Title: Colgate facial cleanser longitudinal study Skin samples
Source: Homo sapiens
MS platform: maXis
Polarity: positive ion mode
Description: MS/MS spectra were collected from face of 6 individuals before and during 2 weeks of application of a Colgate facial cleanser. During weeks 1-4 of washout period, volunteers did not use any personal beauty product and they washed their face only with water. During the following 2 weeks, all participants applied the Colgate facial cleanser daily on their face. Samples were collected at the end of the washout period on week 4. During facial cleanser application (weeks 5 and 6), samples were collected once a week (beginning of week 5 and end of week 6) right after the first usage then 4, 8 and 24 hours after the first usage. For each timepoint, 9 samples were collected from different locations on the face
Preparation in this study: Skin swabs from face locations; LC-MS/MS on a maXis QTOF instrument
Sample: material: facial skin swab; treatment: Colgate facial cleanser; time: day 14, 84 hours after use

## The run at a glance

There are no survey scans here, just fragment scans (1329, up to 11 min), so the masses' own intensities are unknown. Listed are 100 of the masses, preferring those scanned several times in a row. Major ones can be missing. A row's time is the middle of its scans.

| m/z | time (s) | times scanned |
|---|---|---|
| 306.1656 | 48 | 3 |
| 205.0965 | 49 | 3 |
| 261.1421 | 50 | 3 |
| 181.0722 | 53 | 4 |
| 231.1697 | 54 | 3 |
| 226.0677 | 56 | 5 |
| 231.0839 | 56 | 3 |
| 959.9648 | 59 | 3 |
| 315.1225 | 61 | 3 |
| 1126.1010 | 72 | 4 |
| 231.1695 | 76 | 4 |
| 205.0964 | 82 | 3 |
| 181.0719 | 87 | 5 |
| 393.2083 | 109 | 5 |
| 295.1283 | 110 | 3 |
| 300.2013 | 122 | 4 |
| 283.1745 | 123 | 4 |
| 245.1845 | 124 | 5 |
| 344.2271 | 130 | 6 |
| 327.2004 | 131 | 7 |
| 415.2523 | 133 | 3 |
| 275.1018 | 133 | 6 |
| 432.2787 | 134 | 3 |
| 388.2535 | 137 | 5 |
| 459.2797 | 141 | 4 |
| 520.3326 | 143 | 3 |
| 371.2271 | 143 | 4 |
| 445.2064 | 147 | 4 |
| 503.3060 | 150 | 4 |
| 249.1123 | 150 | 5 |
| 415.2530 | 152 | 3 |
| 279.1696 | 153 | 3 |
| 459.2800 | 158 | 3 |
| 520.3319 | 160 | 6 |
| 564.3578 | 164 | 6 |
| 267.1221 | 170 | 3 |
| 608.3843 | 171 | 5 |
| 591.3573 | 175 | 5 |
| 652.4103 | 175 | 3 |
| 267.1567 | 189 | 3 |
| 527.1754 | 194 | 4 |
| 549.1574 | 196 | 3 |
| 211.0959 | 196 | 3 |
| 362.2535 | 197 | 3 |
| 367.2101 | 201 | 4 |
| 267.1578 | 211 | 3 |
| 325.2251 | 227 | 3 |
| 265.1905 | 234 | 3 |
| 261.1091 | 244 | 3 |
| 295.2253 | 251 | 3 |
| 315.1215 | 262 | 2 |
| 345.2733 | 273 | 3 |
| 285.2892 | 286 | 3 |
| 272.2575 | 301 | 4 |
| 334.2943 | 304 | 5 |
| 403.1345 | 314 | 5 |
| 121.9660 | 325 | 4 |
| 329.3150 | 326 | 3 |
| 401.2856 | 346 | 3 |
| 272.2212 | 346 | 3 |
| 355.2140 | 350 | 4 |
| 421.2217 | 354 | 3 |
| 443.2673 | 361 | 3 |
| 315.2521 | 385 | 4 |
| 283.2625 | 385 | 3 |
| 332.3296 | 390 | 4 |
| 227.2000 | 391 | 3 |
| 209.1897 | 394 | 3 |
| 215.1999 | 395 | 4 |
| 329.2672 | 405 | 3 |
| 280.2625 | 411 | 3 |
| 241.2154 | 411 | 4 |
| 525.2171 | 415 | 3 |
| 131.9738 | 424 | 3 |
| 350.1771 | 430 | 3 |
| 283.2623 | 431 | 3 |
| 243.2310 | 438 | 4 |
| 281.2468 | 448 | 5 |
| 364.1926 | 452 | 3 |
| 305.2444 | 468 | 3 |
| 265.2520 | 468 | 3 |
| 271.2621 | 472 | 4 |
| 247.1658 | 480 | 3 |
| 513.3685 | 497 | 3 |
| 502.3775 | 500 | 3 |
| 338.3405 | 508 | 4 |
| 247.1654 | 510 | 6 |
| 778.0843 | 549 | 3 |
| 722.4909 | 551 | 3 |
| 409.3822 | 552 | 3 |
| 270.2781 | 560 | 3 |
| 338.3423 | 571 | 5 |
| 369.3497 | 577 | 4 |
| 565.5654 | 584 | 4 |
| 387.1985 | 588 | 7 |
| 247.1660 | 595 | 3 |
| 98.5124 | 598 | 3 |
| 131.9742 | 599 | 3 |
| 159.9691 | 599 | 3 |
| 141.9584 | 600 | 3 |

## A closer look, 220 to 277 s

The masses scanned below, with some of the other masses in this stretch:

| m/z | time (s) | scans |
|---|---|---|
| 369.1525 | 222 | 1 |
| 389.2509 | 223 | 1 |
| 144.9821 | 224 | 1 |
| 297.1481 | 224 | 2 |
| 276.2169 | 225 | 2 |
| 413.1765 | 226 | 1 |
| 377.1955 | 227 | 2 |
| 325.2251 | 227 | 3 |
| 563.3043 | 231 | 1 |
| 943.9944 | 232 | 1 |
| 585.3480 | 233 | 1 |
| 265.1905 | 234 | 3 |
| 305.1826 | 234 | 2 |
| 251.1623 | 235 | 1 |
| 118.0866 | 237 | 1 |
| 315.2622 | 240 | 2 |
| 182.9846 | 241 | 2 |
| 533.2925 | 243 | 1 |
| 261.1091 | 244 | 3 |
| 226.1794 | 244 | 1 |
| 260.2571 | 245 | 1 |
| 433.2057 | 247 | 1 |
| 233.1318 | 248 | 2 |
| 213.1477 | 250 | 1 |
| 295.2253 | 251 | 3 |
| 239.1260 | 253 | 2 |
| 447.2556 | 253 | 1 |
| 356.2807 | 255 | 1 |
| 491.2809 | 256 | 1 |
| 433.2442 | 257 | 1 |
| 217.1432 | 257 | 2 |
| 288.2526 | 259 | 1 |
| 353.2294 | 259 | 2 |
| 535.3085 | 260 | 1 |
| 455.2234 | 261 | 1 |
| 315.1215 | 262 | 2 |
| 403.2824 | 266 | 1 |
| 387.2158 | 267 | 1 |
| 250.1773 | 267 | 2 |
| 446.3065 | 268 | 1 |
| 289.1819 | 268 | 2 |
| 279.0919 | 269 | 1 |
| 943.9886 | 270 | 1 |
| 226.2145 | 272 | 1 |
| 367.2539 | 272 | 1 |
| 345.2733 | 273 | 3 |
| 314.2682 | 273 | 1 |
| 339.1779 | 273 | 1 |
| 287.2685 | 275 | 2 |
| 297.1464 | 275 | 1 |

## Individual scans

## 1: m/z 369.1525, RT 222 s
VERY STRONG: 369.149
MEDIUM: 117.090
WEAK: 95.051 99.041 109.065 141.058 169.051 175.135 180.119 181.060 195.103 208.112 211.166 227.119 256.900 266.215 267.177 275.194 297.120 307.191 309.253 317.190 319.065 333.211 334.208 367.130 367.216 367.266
Best ion formula, uncertain: C16H26NaO8+. Another ion of the same compound would help confirm this.

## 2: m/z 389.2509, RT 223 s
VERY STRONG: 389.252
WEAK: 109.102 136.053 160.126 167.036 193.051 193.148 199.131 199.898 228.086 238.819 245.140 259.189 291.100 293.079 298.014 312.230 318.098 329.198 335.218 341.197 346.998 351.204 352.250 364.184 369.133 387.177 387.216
Mass differences fit 3 H2O to 335.218. Small ions: 109.102 C8H13+.

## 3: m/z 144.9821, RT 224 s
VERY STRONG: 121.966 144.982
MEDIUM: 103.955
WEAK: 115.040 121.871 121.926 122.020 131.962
Best ion formula, uncertain: C5H2N2NaS+. This scan alone may not settle the call. Some main peaks are unassigned, so the spectrum may be mixed.

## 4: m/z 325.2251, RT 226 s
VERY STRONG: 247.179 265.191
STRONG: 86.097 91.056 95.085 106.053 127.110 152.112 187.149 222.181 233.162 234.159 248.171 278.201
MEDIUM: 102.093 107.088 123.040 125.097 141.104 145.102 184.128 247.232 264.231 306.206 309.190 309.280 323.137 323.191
Mass differences fit C6H6 to 247.179. Small ions: 145.102 C11H13+, 125.097 C8H13O+, 86.097 C5H12N+.

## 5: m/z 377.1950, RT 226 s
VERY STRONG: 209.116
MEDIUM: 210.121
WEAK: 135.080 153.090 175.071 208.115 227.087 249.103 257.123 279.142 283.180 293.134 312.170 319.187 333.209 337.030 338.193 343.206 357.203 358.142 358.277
Tentatively Bisphenol A bis(2,3-dihydroxypropyl) ether, CC(C)(c1ccc(OCC(O)CO)cc1)c1ccc(OCC(O)CO)cc1 (C21H28O6, [M+H]+). (p = 0.52).
Peak assignments: 135.080: C9H11O+; 209.116: C12H17O3+ loss of C9H12O3
Chance of each structure for C21H28O6 [M+H]+: 0.52 Bisphenol A bis(2,3-dihydroxypropyl) ether, CC(C)(c1ccc(OCC(O)CO)cc1)c1ccc(OCC(O)CO)cc1; 0.48 none of these

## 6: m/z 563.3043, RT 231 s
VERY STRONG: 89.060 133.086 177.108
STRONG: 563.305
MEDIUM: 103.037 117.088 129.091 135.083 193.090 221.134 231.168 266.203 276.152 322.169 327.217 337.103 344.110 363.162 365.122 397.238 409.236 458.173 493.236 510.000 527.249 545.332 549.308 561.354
Best ion formula, uncertain: C27H47O12+. This scan alone may not settle the call. Some main peaks are unassigned, so the spectrum may be mixed.

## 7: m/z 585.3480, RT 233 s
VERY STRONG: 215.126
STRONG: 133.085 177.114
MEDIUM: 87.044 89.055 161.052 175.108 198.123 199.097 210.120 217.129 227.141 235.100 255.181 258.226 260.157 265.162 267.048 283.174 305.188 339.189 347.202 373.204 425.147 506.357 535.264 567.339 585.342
Ion C27H53O13+, likely [M+H]+ of C27H52O13; structure open. This scan alone may not settle the call. (p = 0.70).
Peak assignments: 87.044: C4H7O2+; 133.085: C6H13O3+; 199.097: C10H15O4+; 215.126: C11H19O4+; 227.141: C16H19O+; 265.162: C12H25O6+; 267.048: C12H11O7+; 283.174: C12H27O7+; 305.188: C22H25O+; 373.204: C15H33O10+; 567.339: C27H51O12+ loss of H2O; 585.342: C27H53O13+ precursor
Chance of each structure for C27H52O13 [M+H]+: 0.24 C#CCOCCOCCOCCOCCOCCOCCOCCOCCOCCOCCOCCOCCO; 0.76 none of these

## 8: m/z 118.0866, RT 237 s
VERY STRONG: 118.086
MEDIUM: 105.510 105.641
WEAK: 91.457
Composition C5H12NO2+; not identified further. This scan alone may not settle the call.

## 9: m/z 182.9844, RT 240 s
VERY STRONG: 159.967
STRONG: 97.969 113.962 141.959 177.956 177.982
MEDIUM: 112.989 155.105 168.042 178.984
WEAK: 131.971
Reads as inorganic or metal-containing ion. (p = 0.80)

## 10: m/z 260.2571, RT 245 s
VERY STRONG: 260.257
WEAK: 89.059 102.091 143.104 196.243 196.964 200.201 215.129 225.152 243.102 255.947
Best ion formula, uncertain: C15H34NO2+.

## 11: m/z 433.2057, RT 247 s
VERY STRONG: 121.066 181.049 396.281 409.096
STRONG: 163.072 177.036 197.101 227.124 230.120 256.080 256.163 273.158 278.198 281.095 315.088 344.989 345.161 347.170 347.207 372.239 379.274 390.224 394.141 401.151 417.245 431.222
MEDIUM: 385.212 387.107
Mass differences fit C3H2O3 to 347.207. Small ions: 121.066 C8H9O+.

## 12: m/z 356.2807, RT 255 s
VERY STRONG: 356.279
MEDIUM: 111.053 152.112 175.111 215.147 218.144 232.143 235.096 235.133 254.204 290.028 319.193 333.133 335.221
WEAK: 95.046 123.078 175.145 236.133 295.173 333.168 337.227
Best ion formula, uncertain: C20H38NO4+. This scan alone may not settle the call.

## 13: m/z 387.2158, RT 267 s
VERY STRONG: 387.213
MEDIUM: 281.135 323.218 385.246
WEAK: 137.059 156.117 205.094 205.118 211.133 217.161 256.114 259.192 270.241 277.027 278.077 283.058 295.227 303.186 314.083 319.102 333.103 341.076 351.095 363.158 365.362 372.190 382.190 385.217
Best ion formula, uncertain: C21H32NaO5+. Another ion of the same compound would help confirm this.

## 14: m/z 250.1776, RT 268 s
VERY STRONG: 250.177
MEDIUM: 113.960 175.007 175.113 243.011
Best ion formula, uncertain: C13H25NNaO2+. Another ion of the same compound would help confirm this.

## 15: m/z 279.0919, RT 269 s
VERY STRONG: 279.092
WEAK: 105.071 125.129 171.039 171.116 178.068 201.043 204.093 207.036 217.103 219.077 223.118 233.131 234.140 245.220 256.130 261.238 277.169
Best ion formula, uncertain: C18H16OP+.

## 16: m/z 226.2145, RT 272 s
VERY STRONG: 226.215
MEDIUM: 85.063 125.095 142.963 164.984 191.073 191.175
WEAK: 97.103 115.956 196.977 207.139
Best ion formula, uncertain: C14H28NO+. This scan alone may not settle the call.

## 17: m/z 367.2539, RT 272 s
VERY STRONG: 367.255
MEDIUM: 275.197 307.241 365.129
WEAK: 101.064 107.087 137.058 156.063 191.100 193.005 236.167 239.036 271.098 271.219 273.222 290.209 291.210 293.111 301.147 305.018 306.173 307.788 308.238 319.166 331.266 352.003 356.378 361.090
Best ion formula, uncertain: C18H36N2NaO4+. Another ion of the same compound would help confirm this.

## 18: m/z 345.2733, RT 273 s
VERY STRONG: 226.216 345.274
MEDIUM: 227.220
Ion C18H37N2O4+, likely [M+H]+ of C18H36N2O4; structure open. (p = 0.72).
Peak assignments: 226.216: C14H28NO+ loss of C4H9NO3; 345.274: C18H37N2O4+ precursor
Chance of each structure for C18H36N2O4 [M+H]+: 0.15 CCCCCCCCCCCC(=O)NCCN(CCO)CC(=O)O; 0.85 none of these

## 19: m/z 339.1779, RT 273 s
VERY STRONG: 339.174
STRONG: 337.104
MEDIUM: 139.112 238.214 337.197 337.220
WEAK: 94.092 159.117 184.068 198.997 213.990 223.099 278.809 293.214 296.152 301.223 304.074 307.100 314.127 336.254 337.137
Best ion formula, uncertain: C16H28NaO6+. Another ion of the same compound would help confirm this.

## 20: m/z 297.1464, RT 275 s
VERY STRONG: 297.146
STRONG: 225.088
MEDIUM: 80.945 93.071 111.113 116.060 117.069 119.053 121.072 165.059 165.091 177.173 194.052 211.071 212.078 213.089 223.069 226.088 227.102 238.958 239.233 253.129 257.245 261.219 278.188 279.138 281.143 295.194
Best ion formula, uncertain: C19H21O3+. This scan alone may not settle the call. Some main peaks are unassigned, so the spectrum may be mixed.

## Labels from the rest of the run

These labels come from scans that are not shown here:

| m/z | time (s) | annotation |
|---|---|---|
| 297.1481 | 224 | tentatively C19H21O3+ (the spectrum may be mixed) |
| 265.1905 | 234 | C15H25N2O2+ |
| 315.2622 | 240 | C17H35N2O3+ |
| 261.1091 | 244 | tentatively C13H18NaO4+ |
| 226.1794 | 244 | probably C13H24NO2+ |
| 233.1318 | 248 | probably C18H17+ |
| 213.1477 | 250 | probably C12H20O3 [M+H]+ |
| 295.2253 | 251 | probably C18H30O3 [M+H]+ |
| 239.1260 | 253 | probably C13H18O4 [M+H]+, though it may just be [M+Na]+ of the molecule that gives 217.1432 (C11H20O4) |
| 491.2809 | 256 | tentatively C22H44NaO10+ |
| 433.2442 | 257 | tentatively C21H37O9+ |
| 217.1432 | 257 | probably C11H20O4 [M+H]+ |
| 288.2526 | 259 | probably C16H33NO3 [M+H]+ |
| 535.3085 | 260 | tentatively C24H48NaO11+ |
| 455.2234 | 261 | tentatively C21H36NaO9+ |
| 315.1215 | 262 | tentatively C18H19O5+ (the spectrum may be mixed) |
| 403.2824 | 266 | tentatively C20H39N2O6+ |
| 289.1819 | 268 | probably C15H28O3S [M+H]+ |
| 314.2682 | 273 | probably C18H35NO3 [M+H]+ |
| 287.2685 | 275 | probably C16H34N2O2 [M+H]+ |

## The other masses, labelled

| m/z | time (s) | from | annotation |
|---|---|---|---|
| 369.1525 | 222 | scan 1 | tentatively C16H26NaO8+ |
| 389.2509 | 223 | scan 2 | unlabelled |
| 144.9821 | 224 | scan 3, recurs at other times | tentatively C5H2N2NaS+ (the spectrum may be mixed) (perhaps background, or a peak's tail) |
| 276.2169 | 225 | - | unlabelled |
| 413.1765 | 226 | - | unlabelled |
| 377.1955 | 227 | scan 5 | tentatively Bisphenol A bis(2,3-dihydroxypropyl) ether, C21H28O6 [M+H]+, usually a lab contaminant |
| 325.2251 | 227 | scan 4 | unlabelled |
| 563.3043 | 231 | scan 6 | tentatively C27H47O12+ (the spectrum may be mixed) |
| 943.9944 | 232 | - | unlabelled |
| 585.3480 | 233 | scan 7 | probably C27H52O13 [M+H]+ |
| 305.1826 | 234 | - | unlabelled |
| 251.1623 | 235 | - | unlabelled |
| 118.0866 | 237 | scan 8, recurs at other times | probably C5H12NO2+ (perhaps background, or a peak's tail) |
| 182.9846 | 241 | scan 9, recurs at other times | probably an inorganic or metal-containing ion (perhaps background, or a peak's tail) |
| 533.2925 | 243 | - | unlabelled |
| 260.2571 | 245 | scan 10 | tentatively C15H34NO2+ |
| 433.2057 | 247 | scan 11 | unlabelled |
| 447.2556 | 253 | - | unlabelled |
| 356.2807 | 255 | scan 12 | tentatively C20H38NO4+ |
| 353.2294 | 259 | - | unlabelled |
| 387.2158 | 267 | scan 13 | tentatively C21H32NaO5+ |
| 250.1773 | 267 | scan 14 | tentatively C13H25NNaO2+ |
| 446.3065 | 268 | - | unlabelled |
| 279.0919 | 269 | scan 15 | tentatively C18H16OP+ |
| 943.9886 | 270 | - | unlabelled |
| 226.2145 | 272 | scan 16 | tentatively C14H28NO+ |
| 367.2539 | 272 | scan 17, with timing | probably [M+Na]+ of the molecule that gives 345.2733 (C18H36N2O4) |
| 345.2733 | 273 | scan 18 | probably C18H36N2O4 [M+H]+ |
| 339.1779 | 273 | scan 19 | tentatively C16H28NaO6+ |
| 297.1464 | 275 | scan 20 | tentatively C19H21O3+ (the spectrum may be mixed) |

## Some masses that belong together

- At 273 s, 2 masses probably come from one molecule, C18H36N2O4: 345.2733 [M+H]+ and 367.2539 [M+Na]+.